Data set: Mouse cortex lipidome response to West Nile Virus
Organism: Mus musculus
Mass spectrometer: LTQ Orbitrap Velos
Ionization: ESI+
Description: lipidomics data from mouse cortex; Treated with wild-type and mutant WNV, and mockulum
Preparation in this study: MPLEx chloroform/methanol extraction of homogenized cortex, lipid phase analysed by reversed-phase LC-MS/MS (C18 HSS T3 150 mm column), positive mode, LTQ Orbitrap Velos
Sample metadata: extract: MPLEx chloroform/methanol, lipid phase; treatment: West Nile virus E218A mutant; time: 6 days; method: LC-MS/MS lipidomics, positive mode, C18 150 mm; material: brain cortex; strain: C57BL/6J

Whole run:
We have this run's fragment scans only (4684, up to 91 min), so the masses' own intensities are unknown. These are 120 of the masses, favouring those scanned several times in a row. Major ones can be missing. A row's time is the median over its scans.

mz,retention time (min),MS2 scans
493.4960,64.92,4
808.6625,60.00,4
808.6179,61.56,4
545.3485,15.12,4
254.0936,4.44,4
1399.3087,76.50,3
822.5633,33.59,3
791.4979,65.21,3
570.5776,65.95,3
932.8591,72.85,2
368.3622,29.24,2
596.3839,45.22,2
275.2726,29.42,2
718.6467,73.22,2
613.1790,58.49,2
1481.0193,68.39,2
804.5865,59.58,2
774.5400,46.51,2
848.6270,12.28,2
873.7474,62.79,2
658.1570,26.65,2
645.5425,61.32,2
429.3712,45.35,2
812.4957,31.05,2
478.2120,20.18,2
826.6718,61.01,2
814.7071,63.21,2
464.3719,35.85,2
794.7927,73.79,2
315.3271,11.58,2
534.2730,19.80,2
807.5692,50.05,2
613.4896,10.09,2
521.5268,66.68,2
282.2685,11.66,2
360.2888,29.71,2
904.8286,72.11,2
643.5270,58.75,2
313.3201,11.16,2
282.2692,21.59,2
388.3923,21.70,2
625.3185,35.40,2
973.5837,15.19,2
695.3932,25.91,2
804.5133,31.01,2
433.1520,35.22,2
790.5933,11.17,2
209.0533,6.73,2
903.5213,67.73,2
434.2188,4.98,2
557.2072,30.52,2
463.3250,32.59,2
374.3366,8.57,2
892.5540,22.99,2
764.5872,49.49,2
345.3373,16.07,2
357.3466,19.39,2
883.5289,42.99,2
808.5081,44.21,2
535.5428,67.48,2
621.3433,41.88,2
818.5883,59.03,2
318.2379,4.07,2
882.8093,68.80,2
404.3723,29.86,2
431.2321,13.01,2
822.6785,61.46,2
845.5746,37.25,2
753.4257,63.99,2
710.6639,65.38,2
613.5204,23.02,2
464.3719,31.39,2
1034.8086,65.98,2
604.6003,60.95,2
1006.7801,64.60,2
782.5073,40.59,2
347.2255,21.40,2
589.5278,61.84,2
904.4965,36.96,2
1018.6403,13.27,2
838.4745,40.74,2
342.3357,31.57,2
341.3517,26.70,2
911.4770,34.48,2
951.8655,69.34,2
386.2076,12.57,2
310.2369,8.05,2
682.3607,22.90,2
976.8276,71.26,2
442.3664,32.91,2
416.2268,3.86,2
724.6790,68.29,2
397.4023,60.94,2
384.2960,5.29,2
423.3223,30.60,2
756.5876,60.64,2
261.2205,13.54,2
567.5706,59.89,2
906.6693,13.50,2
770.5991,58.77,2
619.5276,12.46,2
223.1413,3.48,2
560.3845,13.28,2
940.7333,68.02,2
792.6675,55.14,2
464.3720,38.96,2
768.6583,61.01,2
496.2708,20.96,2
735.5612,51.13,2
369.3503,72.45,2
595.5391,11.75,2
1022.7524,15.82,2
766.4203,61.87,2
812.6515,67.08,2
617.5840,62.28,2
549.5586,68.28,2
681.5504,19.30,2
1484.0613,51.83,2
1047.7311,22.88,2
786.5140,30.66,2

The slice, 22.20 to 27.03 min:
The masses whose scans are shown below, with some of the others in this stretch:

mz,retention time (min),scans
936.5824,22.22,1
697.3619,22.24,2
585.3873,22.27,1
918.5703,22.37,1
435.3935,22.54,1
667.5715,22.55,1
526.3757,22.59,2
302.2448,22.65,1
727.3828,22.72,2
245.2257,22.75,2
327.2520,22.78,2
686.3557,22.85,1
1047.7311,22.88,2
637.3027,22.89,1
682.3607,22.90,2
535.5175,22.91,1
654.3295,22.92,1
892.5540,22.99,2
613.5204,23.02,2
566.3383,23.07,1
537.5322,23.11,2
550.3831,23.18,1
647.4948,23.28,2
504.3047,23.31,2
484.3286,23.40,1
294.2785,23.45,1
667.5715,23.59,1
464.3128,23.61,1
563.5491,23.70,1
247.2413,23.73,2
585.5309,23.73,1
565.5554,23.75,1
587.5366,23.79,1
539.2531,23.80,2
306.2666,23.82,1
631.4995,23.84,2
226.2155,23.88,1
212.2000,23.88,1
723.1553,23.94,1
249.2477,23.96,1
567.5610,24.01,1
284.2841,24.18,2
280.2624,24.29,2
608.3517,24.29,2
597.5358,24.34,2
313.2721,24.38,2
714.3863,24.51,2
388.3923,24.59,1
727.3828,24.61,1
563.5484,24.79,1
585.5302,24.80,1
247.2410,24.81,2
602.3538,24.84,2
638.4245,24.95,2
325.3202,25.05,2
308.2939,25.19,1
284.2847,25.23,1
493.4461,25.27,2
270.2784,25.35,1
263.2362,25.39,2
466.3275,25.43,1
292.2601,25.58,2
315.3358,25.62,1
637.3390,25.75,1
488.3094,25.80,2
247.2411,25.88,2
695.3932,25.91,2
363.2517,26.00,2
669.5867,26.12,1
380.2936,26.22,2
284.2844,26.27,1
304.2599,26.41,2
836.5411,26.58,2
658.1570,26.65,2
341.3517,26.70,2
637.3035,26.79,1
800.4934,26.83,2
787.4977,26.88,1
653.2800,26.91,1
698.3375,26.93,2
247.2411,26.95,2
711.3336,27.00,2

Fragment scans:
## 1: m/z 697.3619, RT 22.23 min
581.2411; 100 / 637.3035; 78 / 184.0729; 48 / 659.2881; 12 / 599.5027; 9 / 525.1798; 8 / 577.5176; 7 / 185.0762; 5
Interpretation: Best formula C38H45FN8O4 as [M+H]+; not identified further.
Peak formulas, by exact mass:
  525.1798 C27H22FN8O3+
  581.2411 C31H30FN8O3+
  637.3035 C35H38FN8O3+ loss of C3H8O

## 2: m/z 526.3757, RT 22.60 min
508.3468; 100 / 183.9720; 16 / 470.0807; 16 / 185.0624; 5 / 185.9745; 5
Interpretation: The ion is C26H55NO7P+. What was isolated is the M+2 isotope of that ion.

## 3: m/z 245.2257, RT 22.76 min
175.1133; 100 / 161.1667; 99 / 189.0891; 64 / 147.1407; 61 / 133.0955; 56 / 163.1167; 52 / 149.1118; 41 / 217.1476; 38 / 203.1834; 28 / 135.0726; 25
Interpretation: The ion is C18H29+. This scan alone may not settle the call. Some main peaks are unassigned, so the spectrum may be mixed.

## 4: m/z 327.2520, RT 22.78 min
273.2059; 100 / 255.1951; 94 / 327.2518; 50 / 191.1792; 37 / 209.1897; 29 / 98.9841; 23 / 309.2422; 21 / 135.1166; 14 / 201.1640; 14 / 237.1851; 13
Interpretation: Likely formula C19H34O4 ([M+H]+, ion C19H35O4+). Estimated probability 0.77.
Peak formulas, by exact mass:
  135.1166 C10H15+
  191.1792 C14H23+
  209.1897 C14H25O+
  237.1851 C15H25O2+ loss of C4H10O2
  255.1951 C15H27O3+ loss of C4H8O
  273.2059 C15H29O4+ loss of C4H6
  309.2422 C19H33O3+ loss of H2O
  327.2518 C19H35O4+ precursor
Candidates for C19H34O4 [M+H]+, with the chance of each:
  48% 1,6-dioxacyclohenicosane-7,21-dione, O=C1CCCCCCCCCCCCCC(=O)OCCCCO1
  52% something else

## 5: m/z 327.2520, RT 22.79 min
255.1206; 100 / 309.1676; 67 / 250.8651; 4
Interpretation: The ion is C19H35O4+. This scan alone may not settle the call. Some main peaks are unassigned, so the spectrum may be mixed.

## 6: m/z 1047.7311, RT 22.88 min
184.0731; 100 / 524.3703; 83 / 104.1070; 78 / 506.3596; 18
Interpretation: The ion is C52H109N2O14P2+. Estimated probability 0.99.
Peak formulas, by exact mass:
  104.1070 C5H14NO+
  184.0731 C5H15NO4P+
  506.3596 C26H53NO6P+

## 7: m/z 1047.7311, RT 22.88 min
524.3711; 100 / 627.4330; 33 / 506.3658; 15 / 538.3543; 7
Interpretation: The ion is C52H109N2O14P2+. This ion alone may not settle the call. Some main peaks are unassigned, so the spectrum may be mixed.

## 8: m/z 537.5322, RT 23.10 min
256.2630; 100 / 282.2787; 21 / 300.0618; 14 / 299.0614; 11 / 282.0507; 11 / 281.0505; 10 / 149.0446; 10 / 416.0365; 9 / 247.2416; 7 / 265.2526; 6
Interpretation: Tentative formulas, best first: C34H69N2O2+ 0.08. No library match.

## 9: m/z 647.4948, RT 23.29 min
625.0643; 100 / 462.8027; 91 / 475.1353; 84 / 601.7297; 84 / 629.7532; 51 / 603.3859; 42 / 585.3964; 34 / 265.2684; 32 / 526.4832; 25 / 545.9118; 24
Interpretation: Ion formula probably C36H68N2NaO6+. This ion alone may not settle the call. Some main peaks are unassigned, so the spectrum may be mixed.

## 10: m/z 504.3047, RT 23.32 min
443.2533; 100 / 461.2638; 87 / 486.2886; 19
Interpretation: A weak lead: LPE 18:0, C23H48NO7P, [M+Na]+. Estimated probability 0.67.
Peak formulas, by exact mass:
  443.2533 C21H41NaO6P+ loss of C2H7NO
  461.2638 C21H43NaO7P+ loss of C2H5N

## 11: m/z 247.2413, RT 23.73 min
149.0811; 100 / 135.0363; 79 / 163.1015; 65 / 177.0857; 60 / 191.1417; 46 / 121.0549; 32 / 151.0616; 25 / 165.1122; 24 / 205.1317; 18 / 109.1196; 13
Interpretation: The ion is C18H31+. This scan alone may not settle the call. Some main peaks are unassigned, so the spectrum may be mixed.

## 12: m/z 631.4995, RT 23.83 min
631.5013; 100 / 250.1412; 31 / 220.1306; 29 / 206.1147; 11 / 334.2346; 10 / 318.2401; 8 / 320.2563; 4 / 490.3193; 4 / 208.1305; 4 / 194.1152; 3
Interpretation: No formula scored well. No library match.

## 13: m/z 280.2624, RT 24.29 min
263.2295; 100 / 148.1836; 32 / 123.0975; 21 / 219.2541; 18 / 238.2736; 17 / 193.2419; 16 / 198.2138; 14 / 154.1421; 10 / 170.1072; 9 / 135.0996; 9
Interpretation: Ion formula probably C18H34NO+. Some main peaks are unassigned, so the spectrum may be mixed.

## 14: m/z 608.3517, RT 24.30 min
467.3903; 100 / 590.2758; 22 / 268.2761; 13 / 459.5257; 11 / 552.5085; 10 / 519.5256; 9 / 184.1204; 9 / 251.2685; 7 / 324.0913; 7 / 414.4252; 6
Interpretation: A weak lead: PS 23:1, C29H54NO10P, [M+H]+. This scan alone may not settle the call. Estimated probability 0.61.

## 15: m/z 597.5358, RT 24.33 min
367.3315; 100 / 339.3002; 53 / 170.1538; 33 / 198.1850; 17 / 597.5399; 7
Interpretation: Tentative formulas, best first: C36H73N2O2S+ 0.76; C39H69N2O2+ 0.24. The first would be C36H72N2O2S as [M+H]+. Under C36H73N2O2S+: fragments: 367.3315 C22H43N2O2+, 339.3002 C20H39N2O2+, 198.1850 C12H24NO+, 170.1538 C10H20NO+. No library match.

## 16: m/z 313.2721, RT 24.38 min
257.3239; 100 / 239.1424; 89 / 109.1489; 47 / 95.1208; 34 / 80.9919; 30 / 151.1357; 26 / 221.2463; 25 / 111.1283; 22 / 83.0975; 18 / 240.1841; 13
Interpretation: The ion is C19H37O3+. This scan alone may not settle the call. Some main peaks are unassigned, so the spectrum may be mixed.

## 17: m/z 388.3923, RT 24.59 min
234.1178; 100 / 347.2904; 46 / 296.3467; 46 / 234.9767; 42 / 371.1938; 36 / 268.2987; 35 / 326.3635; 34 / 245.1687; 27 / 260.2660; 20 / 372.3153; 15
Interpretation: Ion formula probably C27H50N+. Some main peaks are unassigned, so the spectrum may be mixed.

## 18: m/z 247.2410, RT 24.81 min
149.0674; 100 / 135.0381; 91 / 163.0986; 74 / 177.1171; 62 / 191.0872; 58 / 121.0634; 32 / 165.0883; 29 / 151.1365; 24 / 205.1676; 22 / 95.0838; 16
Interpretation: The ion is C18H31+. This scan alone may not settle the call. Some main peaks are unassigned, so the spectrum may be mixed.

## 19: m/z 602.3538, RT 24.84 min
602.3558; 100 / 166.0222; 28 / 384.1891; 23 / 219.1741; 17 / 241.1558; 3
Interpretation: [M+Na]+ of C34H49N3O5, probably Cn1c(=O)n(Cc2cc(C(C)(C)C)c(O)c(C(C)(C)C)c2)c(=O)n(Cc2cc(C(C)(C)C)c(O)c(C(C)(C)C)c2)c1=O. Estimated probability 0.77.
Peak formulas, by exact mass:
  166.0222 C4H5N3NaO3+
  219.1741 C15H23O+
  241.1558 C15H22NaO+
  384.1891 C19H27N3NaO4+
  602.3558 C34H49N3NaO5+ precursor
Candidates for C34H49N3O5 [M+Na]+, with the chance of each:
  77% Cn1c(=O)n(Cc2cc(C(C)(C)C)c(O)c(C(C)(C)C)c2)c(=O)n(Cc2cc(C(C)(C)C)c(O)c(C(C)(C)C)c2)c1=O
  23% something else

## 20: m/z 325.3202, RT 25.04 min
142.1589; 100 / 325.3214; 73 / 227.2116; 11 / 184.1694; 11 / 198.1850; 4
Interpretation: The ion is C20H41N2O+. Estimated probability 0.96.
Peak formulas, by exact mass:
  142.1589 C9H20N+
  184.1694 C11H22NO+
  198.1850 C12H24NO+
  227.2116 C13H27N2O+ loss of C7H14
  325.3214 C20H41N2O+ precursor

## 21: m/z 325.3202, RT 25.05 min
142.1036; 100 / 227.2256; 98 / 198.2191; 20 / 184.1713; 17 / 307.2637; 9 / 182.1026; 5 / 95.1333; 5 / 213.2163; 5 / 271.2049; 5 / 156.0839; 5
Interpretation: The ion is C20H41N2O+. This scan alone may not settle the call.

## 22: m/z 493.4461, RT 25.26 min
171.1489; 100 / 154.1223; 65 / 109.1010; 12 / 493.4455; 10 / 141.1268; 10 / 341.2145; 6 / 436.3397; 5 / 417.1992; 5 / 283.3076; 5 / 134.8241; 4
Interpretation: Tentative formulas, best first: C29H57N4O2+ 0.57. The first would be C29H56N4O2 as [M+H]+. Under C29H57N4O2+: fragment formulas: 171.1489 C9H19N2O+, 154.1223 C9H16NO+, 141.1268 C9H17O+, 109.1010 C8H13+. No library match.

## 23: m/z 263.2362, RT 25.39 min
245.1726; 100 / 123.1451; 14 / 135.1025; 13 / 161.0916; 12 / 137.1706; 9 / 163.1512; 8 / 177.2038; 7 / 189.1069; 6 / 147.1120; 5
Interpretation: The ion is C18H31O+. This scan alone may not settle the call. Some main peaks are unassigned, so the spectrum may be mixed.

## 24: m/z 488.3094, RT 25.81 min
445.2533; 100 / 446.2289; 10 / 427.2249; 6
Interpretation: The ion is C23H48NNaO6P+. This scan alone may not settle the call.

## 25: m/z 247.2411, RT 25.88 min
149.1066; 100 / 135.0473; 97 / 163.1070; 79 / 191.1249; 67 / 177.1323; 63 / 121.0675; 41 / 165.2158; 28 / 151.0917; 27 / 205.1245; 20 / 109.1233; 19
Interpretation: The ion is C18H31+. This scan alone may not settle the call. Some main peaks are unassigned, so the spectrum may be mixed.

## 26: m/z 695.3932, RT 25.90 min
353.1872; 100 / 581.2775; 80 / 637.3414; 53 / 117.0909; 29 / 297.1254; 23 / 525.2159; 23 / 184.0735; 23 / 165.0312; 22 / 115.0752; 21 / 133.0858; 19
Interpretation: Low-mass fragments fit 133.0858 C6H13O3+, 117.0909 C6H13O2+, 115.0752 C6H11O2+. Commonly read as 133.0858 (polyethylene glycol unit), though other structures fit. No formula scored well. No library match.

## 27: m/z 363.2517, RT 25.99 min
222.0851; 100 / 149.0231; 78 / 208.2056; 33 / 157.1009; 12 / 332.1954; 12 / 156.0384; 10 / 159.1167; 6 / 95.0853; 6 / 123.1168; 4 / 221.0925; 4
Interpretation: The ion is C22H35O4+. This scan alone may not settle the call.

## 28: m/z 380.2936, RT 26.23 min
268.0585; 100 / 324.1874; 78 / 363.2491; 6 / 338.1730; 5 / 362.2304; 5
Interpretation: The ion is C26H38NO+. This scan alone may not settle the call. Some main peaks are unassigned, so the spectrum may be mixed.

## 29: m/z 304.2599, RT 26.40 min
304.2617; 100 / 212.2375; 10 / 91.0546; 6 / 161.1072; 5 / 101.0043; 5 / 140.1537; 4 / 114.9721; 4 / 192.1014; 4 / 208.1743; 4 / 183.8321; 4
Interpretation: The ion is C18H35NNaO+. This ion alone may not settle the call.

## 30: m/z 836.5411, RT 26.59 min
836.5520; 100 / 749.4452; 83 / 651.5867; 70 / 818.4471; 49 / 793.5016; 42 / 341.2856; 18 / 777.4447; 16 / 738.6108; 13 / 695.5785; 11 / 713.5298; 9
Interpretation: The ion is C46H79NO10P+. This scan alone may not settle the call.

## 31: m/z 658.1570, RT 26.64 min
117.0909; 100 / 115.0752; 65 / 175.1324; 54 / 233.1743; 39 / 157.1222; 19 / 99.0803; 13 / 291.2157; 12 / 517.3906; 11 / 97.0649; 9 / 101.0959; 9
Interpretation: Low-mass fragments fit 157.1222 C9H17O2+, 117.0909 C6H13O2+, 115.0752 C6H11O2+, 99.0803 C6H11O+, 97.0649 C6H9O+. Tentative formulas, best first: C27H32NO18+ 0.32. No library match.

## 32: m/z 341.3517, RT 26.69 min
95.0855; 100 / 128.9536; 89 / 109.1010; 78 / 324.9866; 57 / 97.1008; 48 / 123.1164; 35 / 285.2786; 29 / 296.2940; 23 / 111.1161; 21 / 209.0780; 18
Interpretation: Ion formula probably C21H45N2O+.

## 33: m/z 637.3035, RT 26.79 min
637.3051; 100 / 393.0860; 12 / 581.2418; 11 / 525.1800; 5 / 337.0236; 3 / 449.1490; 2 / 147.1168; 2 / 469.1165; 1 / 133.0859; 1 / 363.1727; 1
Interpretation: Precursor loses C4H8 to 581.2418. Low-mass fragments fit 147.1168 C11H15+, 133.0859 C6H13O3+. No formula scored well. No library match.

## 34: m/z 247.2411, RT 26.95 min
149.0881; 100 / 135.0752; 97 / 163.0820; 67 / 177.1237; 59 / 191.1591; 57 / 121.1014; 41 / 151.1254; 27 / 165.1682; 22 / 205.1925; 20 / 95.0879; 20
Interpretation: The ion is C18H31+. This scan alone may not settle the call. Some main peaks are unassigned, so the spectrum may be mixed.

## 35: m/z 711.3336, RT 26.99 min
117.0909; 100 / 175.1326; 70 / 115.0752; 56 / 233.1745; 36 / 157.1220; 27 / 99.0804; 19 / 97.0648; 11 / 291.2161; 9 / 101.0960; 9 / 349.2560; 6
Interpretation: Tentative formulas, best first: C39H51O12+ 0.60. The first would be C39H50O12 as [M+H]+. Under C39H51O12+: fragments: 291.2161 C15H31O5+, 233.1745 C12H25O4+, 175.1326 C9H19O3+, 157.1220 C9H17O2+, 117.0909 C6H13O2+, 115.0752 C6H11O2+, 101.0960 C6H13O+, 99.0804 C6H11O+, 97.0648 C6H9O+. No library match.

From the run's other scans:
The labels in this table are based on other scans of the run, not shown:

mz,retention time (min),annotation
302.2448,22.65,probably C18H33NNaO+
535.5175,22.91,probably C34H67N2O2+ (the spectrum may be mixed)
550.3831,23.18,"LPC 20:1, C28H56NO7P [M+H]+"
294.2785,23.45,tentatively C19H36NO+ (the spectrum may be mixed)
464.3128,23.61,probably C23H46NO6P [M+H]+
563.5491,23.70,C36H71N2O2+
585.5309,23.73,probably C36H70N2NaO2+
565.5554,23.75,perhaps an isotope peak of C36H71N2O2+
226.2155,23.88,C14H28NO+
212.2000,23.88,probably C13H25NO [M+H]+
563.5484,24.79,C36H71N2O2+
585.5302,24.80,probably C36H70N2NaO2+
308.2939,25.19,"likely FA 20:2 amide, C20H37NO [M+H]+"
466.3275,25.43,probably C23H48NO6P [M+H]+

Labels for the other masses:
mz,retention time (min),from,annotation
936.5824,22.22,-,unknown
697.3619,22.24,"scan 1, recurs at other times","probably C38H45FN8O4 [M+H]+ (perhaps background, or a peak's tail)"
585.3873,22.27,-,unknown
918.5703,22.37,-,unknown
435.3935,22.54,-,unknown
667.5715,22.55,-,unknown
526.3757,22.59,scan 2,perhaps an isotope peak of C26H55NO7P+
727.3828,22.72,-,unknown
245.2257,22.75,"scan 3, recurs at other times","probably C18H29+ (the spectrum may be mixed) (perhaps background, or a peak's tail)"
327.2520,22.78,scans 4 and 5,probably C19H34O4 [M+H]+
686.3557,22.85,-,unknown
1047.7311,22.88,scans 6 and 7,C52H109N2O14P2+
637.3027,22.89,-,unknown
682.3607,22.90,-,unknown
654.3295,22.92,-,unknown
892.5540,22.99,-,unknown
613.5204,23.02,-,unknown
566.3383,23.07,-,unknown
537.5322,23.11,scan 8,unknown
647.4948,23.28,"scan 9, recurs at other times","tentatively C36H68N2NaO6+ (the spectrum may be mixed) (perhaps background, or a peak's tail)"
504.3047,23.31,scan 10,"tentatively LPE 18:0, C23H48NO7P [M+Na]+"
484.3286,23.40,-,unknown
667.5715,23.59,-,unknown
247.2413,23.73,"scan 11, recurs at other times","probably C18H31+ (the spectrum may be mixed) (perhaps background, or a peak's tail)"
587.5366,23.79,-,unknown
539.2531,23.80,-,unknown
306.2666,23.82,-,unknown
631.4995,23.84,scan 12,unknown
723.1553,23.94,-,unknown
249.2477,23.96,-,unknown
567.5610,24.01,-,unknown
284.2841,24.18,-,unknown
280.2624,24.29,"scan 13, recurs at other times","tentatively C18H34NO+ (the spectrum may be mixed) (perhaps background, or a peak's tail)"
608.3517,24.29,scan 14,"tentatively PS 23:1, C29H54NO10P [M+H]+"
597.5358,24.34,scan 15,unknown
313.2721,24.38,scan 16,probably C19H37O3+ (the spectrum may be mixed)
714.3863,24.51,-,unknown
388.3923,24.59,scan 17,tentatively C27H50N+ (the spectrum may be mixed)
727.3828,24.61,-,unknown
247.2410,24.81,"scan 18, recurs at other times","probably C18H31+ (the spectrum may be mixed) (perhaps background, or a peak's tail)"
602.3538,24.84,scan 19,"likely Cn1c(=O)n(Cc2cc(C(C)(C)C)c(O)c(C(C)(C)C)c2)c(=O)n(Cc2cc(C(C)(C)C)c(O)c(C(C)(C)C)c2)c1=O, C34H49N3O5 [M+Na]+, usually a lab contaminant"
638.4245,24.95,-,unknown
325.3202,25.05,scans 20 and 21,C20H41N2O+
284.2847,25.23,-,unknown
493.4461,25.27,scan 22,unknown
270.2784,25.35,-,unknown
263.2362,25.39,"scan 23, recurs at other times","probably C18H31O+ (the spectrum may be mixed) (perhaps background, or a peak's tail)"
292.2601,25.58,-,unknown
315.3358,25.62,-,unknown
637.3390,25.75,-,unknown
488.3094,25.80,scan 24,probably C23H48NNaO6P+
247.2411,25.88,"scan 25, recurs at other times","probably C18H31+ (the spectrum may be mixed) (perhaps background, or a peak's tail)"
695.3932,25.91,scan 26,unknown
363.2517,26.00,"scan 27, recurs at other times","probably C22H35O4+ (perhaps background, or a peak's tail)"
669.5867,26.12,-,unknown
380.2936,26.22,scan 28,probably C26H38NO+ (the spectrum may be mixed)
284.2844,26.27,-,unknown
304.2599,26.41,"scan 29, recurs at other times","probably C18H35NNaO+ (perhaps background, or a peak's tail)"
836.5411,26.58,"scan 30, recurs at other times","probably C46H79NO10P+ (perhaps background, or a peak's tail)"
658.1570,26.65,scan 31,unknown
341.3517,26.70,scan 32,tentatively C21H45N2O+
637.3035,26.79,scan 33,unknown
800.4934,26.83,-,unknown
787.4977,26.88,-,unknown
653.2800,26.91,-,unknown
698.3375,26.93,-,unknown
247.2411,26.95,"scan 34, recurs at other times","probably C18H31+ (the spectrum may be mixed) (perhaps background, or a peak's tail)"
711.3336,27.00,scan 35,unknown